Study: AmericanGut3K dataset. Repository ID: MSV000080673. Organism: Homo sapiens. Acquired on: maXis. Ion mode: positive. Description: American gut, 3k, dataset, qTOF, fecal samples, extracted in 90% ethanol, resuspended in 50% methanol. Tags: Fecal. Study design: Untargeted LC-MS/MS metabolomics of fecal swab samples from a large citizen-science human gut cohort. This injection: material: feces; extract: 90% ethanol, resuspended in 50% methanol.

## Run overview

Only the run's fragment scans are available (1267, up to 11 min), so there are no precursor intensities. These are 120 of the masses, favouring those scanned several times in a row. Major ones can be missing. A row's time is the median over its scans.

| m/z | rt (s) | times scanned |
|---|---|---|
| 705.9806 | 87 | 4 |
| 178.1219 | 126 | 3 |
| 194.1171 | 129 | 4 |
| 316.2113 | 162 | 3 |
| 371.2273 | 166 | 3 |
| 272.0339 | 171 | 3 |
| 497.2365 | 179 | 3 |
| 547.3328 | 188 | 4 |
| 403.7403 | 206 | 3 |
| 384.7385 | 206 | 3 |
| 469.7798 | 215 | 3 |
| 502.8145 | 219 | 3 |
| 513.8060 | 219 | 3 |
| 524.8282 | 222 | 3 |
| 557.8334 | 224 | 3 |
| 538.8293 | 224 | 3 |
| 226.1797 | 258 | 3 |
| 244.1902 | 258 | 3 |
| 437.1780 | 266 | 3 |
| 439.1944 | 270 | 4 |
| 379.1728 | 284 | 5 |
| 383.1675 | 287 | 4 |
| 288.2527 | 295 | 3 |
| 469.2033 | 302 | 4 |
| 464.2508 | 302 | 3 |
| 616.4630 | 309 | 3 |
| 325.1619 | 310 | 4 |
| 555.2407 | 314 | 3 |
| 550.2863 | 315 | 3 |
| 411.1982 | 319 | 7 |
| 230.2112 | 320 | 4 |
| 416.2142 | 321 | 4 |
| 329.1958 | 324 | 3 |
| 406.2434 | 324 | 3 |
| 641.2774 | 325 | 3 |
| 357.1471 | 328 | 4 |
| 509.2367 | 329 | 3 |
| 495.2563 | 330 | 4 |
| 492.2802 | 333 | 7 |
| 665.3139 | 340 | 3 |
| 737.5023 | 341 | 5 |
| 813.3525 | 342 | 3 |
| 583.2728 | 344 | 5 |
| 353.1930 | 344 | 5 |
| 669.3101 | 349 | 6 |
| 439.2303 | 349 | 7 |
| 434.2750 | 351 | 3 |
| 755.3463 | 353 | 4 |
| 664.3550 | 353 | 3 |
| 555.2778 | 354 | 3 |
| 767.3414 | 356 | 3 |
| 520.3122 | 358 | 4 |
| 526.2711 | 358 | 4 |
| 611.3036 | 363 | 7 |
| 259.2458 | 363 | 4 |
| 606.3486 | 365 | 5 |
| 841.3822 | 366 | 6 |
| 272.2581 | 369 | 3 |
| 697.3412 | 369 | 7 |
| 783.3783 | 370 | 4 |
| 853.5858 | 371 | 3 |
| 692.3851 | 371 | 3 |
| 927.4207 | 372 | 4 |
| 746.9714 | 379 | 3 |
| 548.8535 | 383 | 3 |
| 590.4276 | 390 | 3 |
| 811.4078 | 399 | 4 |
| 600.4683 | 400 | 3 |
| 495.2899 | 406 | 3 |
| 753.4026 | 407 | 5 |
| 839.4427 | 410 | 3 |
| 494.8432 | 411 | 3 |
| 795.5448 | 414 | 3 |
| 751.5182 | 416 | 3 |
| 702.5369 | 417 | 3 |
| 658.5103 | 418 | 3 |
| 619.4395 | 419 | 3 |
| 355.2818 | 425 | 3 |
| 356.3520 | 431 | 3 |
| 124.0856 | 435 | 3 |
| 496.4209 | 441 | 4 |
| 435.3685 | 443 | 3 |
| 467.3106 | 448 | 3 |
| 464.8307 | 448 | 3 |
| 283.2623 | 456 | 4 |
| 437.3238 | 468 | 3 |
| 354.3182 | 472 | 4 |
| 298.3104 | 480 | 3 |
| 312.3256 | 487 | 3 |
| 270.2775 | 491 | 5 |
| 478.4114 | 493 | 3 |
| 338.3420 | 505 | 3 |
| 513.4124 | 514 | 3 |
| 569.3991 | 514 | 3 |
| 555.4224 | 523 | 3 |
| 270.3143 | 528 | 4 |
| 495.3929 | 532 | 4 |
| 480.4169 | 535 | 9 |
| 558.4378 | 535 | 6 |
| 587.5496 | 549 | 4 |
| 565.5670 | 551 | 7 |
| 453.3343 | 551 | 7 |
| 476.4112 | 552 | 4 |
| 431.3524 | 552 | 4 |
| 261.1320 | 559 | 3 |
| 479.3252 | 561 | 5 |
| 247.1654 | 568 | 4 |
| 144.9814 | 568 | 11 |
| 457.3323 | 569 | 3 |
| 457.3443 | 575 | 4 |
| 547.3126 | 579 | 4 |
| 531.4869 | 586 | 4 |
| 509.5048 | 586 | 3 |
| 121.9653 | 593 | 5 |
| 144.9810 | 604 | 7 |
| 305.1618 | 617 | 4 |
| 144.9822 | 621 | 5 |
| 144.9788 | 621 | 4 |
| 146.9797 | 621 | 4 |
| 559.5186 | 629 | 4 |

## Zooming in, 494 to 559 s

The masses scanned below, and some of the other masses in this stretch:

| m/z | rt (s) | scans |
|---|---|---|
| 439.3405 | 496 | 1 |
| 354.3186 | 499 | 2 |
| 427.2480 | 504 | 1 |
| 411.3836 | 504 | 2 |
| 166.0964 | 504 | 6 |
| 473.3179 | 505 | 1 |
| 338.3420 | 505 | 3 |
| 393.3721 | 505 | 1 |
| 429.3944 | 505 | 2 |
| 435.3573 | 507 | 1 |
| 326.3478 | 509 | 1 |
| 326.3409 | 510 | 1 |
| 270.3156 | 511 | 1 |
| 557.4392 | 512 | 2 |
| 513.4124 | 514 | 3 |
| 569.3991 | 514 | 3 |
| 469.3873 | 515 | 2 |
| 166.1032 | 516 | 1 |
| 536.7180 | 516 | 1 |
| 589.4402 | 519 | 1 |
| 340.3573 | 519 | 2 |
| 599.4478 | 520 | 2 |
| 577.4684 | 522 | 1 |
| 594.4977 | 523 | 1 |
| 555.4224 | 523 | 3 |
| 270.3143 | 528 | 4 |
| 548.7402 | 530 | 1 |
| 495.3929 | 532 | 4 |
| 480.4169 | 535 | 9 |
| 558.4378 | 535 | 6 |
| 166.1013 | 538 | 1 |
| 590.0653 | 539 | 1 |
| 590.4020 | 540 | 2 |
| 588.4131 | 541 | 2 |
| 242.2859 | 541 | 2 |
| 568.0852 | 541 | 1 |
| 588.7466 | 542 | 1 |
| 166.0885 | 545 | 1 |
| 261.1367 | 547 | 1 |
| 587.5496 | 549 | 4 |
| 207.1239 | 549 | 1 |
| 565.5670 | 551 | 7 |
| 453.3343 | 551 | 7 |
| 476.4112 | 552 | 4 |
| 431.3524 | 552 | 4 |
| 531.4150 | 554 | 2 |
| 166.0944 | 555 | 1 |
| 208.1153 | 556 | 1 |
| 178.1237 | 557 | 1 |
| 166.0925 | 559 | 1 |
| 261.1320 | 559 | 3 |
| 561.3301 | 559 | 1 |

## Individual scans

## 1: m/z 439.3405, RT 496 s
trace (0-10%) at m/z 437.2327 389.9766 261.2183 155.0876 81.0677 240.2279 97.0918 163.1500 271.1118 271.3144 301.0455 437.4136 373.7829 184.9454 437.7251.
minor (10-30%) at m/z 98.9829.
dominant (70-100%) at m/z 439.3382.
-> Tentative composition C24H48NaO5+. Another ion of the same compound would help confirm this.

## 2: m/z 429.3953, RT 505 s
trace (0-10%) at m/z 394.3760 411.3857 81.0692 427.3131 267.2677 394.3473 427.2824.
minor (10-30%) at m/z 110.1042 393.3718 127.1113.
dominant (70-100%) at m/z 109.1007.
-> The ion is C26H53O4+. A better scan would help confirm this.
Peak assignments: 81.0692 C6H9+ | 109.1007 C8H13+ | 127.1113 C8H15O+ | 393.3718 C26H49O2+ (loss of 2 H2O)

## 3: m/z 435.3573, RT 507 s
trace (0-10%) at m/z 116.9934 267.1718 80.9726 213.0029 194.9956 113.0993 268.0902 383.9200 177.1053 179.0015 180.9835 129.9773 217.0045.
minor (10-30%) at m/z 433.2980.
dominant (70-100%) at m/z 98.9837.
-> Tentatively Tris(2-ethylhexyl)phosphate, CCCCC(CC)COP(=O)(OCC(CC)CCCC)OCC(CC)CCCC or a related isomer (C24H51O4P, [M+H]+). A better scan would help confirm this.
Structure candidates for C24H51O4P [M+H]+, most likely first: Tris(2-ethylhexyl)phosphate, CCCCC(CC)COP(=O)(OCC(CC)CCCC)OCC(CC)CCCC (35%) | didodecyl hydrogen phosphate, CCCCCCCCCCCCOP(=O)(O)OCCCCCCCCCCCC (4%) | trioctyl phosphate, CCCCCCCCOP(=O)(OCCCCCCCC)OCCCCCCCC (3%) | not listed (58%)
Peak assignments: 98.9837 H4O4P+ | 267.1718 C12H28O4P+

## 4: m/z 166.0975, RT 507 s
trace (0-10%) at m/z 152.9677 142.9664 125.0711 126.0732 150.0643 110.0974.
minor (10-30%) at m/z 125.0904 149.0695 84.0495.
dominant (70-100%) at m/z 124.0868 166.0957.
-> Likely formula C8H11N3O ([M+H]+, ion C8H12N3O+). A better scan would help confirm this.
Peak assignments: 124.0868 C6H10N3+ (loss of C2H2O) | 125.0711 C6H9N2O+ (loss of C2H3N) | 166.0957 C8H12N3O+ (precursor)

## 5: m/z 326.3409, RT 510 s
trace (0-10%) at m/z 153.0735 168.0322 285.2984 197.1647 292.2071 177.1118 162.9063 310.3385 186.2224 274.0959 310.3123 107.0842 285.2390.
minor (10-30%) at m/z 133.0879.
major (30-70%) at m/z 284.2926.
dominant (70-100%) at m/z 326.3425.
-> Tentative composition C21H44NO+.

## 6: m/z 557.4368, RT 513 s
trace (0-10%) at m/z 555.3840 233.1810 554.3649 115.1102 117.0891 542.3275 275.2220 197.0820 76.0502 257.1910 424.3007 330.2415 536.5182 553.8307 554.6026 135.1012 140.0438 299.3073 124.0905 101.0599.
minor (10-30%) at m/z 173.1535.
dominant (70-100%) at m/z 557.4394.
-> Tentative composition C30H62NaO7+. Another ion of the same compound would help confirm this.

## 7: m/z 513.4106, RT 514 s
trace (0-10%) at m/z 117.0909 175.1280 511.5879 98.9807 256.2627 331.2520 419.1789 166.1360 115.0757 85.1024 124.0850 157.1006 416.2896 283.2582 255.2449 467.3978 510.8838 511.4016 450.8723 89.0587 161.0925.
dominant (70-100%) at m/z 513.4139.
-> Tentative composition C28H58NaO6+. Another ion of the same compound would help confirm this.

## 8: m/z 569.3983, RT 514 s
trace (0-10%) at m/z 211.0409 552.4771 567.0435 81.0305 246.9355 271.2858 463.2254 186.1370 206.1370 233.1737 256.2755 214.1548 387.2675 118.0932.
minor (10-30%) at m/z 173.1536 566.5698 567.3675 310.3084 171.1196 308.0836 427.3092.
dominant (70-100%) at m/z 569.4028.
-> Tentative composition C30H58NaO8+. A better scan would help confirm this.

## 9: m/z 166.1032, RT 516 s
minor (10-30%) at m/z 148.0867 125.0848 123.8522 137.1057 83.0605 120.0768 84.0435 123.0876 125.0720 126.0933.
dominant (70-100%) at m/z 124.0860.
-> Unassigned.

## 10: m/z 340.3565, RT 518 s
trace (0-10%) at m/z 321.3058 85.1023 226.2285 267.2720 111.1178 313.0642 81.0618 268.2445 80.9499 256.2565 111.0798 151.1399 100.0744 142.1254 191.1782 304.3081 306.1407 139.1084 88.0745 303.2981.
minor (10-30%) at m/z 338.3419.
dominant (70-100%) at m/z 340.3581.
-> Tentative composition C22H46NO+.

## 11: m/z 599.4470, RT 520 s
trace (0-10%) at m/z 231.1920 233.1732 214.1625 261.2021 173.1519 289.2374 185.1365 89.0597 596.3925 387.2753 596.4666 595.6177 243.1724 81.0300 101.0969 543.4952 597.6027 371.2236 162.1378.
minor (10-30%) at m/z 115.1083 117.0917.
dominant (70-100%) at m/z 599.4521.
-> Tentative composition C32H64NaO8+. A better scan would help confirm this.

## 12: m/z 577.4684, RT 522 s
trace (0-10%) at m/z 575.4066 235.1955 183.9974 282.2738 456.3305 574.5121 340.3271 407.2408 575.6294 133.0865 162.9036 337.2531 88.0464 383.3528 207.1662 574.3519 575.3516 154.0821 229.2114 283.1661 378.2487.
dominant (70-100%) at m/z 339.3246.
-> Tentative composition C32H65O8+.
Structure candidates for C32H64O8 [M+H]+, most likely first: CCCCCCCCCCCCCCCCCC(=O)OCCCCOCCOCCOCCOCCOCCO (15%) | not listed (85%)
Peak assignments: 339.3246 C22H43O2+ | 383.3528 C24H47O3+

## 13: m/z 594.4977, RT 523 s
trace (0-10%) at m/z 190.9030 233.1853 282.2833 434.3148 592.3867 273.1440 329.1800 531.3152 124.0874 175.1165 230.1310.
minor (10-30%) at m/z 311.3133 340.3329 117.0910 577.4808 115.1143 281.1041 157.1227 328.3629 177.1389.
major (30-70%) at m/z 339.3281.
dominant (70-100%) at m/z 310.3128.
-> Tentative composition C32H68NO8+. A better scan would help confirm this.

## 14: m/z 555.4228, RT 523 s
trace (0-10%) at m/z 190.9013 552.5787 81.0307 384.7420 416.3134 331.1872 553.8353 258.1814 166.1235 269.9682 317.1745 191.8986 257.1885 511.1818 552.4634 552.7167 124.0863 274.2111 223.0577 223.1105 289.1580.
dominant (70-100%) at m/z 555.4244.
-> The ion is C30H60NaO7+. A better scan would help confirm this.

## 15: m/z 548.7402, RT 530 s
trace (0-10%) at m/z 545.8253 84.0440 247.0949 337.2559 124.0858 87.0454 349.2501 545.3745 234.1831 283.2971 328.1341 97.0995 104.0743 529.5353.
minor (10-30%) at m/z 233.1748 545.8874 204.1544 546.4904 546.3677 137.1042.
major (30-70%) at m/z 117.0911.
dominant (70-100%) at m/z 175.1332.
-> Small ions: 117.0911 C6H13O2+, 84.0440 C4H6NO+.

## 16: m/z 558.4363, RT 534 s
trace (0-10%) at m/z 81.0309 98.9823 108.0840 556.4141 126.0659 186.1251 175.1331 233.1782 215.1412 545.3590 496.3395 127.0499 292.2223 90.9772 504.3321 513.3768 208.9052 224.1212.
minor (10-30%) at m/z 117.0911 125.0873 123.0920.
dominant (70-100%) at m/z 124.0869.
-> Small ions: 123.0920 C7H11N2+, 117.0911 C6H13O2+.

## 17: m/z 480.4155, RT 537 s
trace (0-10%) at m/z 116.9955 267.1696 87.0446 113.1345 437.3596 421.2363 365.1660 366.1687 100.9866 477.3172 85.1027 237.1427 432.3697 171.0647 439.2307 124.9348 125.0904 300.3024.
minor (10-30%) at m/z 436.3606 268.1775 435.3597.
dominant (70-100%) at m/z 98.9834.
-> Likely formula C26H55O4P ([M+NH4]+, ion C26H59NO4P+).
Peak assignments: 98.9834 H4O4P+ | 435.3597 C24H52O4P+ (loss of C2H7N)

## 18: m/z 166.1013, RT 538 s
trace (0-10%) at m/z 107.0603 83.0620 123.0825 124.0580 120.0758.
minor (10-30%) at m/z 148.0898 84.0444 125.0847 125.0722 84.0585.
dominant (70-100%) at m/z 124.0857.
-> Precursor loses H2O to 148.0898.

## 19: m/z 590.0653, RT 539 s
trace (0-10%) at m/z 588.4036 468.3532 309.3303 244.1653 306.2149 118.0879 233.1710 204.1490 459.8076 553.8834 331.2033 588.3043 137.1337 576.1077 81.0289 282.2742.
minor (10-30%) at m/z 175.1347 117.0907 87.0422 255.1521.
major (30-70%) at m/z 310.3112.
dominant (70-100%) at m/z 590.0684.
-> Likely inorganic or metal-containing ion. A better scan would help confirm this.

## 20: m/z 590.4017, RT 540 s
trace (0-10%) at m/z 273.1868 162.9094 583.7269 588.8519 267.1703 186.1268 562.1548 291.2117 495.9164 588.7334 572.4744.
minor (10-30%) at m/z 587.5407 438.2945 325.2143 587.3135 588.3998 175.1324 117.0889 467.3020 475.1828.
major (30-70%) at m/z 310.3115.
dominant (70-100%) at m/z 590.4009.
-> Tentative composition C32H57NNaO7+. Another ion of the same compound would help confirm this.

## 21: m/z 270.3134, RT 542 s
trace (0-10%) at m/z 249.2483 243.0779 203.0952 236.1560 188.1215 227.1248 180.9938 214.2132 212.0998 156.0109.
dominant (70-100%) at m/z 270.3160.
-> Tentative composition C18H40N+. A better scan would help confirm this.

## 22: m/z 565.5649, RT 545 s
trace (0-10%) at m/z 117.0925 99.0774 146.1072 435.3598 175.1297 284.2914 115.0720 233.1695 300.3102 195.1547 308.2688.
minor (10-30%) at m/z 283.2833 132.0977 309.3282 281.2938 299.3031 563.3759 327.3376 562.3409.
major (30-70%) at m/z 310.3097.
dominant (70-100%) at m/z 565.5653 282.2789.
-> Tentatively N-[2-(hexadecanoylamino)ethyl]octadecanamide, CCCCCCCCCCCCCCCCCC(=O)NCCNC(=O)CCCCCCCCCCCCCCC or a related isomer (C36H72N2O2, [M+H]+). A better scan would help confirm this.
Peak assignments: 281.2938 C18H37N2+ | 282.2789 C18H36NO+ | 299.3031 C18H39N2O+ | 310.3097 C20H40NO+ | 327.3376 C20H43N2O+ | 565.5653 C36H73N2O2+ (precursor)

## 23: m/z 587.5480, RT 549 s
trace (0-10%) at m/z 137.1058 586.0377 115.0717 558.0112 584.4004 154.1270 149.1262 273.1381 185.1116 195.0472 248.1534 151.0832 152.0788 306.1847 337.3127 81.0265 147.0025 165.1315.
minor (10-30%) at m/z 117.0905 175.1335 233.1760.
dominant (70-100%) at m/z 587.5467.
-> Appears at about the same time as scan 22, and together they fit one molecule, C36H72N2O2, as [M+H]+ there and [M+Na]+ here. That would make the ion C36H72N2NaO2+.

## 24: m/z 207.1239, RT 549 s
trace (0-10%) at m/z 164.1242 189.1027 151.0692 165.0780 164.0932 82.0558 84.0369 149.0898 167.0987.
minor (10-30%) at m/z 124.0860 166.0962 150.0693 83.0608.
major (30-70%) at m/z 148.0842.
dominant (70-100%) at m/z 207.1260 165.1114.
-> Small ions: 124.0860 C6H10N3+, 83.0608 C4H7N2+.

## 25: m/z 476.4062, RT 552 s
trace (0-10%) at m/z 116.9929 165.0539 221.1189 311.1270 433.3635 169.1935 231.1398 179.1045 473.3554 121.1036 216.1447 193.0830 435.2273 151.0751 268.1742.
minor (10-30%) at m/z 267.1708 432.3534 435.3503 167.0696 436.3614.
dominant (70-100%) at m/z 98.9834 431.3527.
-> Tentative composition C30H54NO3+. A better scan would help confirm this. Some main peaks are unassigned, so the spectrum may be mixed.

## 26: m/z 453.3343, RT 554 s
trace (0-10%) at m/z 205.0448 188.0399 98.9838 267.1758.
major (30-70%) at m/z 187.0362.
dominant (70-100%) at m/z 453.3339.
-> Tentative composition C28H46NaO3+.
Structure candidates for C28H46O3 [M+Na]+, most likely first: Cc1c(O)cc2c(c1C=O)OC(C)(CCCC(C)CCCC(C)CCCC(C)C)CC2 (11%) | Cc1cc(O)c(C=O)c2c1OC(C)(CCCC(C)CCCC(C)CCCC(C)C)CC2 (10%) | CC(=O)c1c(O)ccc2c1OC(C)(CCCC(C)CCCC(C)CCCC(C)C)CC2 (6%) | CC(=O)c1cc2c(cc1O)OC(C)(CCCC(C)CCCC(C)CCCC(C)C)CC2 (4%) | not listed (69%)
Peak assignments: 187.0362 C9H8NaO3+ | 453.3339 C28H46NaO3+ (precursor)

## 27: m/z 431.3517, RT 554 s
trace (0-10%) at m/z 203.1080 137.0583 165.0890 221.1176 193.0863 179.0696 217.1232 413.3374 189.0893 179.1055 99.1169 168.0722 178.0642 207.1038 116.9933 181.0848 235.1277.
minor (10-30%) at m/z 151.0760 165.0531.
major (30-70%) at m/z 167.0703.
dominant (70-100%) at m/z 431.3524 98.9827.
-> The ion is C28H47O3+. A better scan would help confirm this.

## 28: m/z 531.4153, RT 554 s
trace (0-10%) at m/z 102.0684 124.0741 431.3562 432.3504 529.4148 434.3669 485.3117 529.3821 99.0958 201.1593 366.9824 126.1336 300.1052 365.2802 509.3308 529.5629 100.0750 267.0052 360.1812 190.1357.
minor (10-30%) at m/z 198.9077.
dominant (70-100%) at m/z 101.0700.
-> Tentative formulas, best first: C32H55N2O4+ 0.19. Small ions: 101.0700 C4H9N2O+.

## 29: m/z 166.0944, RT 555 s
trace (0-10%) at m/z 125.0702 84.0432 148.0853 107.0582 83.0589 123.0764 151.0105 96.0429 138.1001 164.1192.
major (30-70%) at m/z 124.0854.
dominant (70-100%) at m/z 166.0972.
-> Tentative composition C10H13O2+. What was isolated is the M+1 isotope of that ion.

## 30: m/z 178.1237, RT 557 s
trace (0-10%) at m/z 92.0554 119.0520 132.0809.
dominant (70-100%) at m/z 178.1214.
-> The ion is C11H16NO+. A better scan would help confirm this.

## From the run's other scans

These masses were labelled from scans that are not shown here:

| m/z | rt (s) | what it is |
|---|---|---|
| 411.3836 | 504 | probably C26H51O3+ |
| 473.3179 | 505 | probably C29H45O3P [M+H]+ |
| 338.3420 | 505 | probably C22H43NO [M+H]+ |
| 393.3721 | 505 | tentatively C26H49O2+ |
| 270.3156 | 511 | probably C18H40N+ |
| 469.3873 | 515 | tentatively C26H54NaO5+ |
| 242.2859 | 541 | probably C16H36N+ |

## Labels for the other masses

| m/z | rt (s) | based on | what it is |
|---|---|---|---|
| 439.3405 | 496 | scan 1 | tentatively C24H48NaO5+ |
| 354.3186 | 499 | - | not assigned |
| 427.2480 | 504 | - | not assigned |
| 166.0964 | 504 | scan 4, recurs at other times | probably C8H11N3O [M+H]+ (perhaps background, or a peak's tail) |
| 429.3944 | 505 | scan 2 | probably C26H53O4+ |
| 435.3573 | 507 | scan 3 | tentatively Tris(2-ethylhexyl)phosphate or an isomer, C24H51O4P [M+H]+, usually a lab contaminant |
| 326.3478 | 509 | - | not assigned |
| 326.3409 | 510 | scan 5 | tentatively C21H44NO+ |
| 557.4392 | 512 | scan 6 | tentatively C30H62NaO7+ |
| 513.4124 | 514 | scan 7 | tentatively C28H58NaO6+ |
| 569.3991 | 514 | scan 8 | tentatively C30H58NaO8+ |
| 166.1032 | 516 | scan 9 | not assigned |
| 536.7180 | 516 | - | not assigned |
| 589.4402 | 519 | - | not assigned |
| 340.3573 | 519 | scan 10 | tentatively C22H46NO+ |
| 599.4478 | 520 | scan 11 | tentatively C32H64NaO8+ |
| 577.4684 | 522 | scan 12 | tentatively C32H65O8+ |
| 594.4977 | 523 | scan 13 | tentatively C32H68NO8+ |
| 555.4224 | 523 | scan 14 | probably C30H60NaO7+ |
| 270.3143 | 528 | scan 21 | tentatively C18H40N+ |
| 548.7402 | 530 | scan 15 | not assigned |
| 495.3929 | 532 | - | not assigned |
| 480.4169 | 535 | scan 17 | probably C26H55O4P [M+NH4]+ |
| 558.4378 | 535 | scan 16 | not assigned |
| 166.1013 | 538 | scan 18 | not assigned |
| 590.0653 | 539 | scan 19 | probably an inorganic or metal-containing ion |
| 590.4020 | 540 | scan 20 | tentatively C32H57NNaO7+ |
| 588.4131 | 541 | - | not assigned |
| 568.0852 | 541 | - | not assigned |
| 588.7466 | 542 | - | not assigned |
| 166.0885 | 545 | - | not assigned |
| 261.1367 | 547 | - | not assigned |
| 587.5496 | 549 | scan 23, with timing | probably [M+Na]+ of the molecule that gives 565.5670 (tentatively N-[2-(hexadecanoylamino)ethyl]octadecanamide or an isomer), usually a lab contaminant |
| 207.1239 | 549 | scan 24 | not assigned |
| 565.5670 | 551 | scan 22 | tentatively N-[2-(hexadecanoylamino)ethyl]octadecanamide or an isomer, C36H72N2O2 [M+H]+, usually a lab contaminant |
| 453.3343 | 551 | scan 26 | tentatively C28H46NaO3+ |
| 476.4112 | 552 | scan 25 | tentatively C30H54NO3+ (the spectrum may be mixed) |
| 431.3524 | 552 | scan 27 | probably C28H47O3+ |
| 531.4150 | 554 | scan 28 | not assigned |
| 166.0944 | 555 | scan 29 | perhaps an isotope peak of C10H13O2+ |
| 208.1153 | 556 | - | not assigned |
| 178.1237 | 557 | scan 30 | probably C11H16NO+ |
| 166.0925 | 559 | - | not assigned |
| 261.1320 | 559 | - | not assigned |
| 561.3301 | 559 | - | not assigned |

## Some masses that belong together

- At 551 s, 2 masses probably come from one molecule, tentatively N-[2-(hexadecanoylamino)ethyl]octadecanamide or an isomer (C36H72N2O2), usually a lab contaminant: 565.5670 [M+H]+ and 587.5496 [M+Na]+.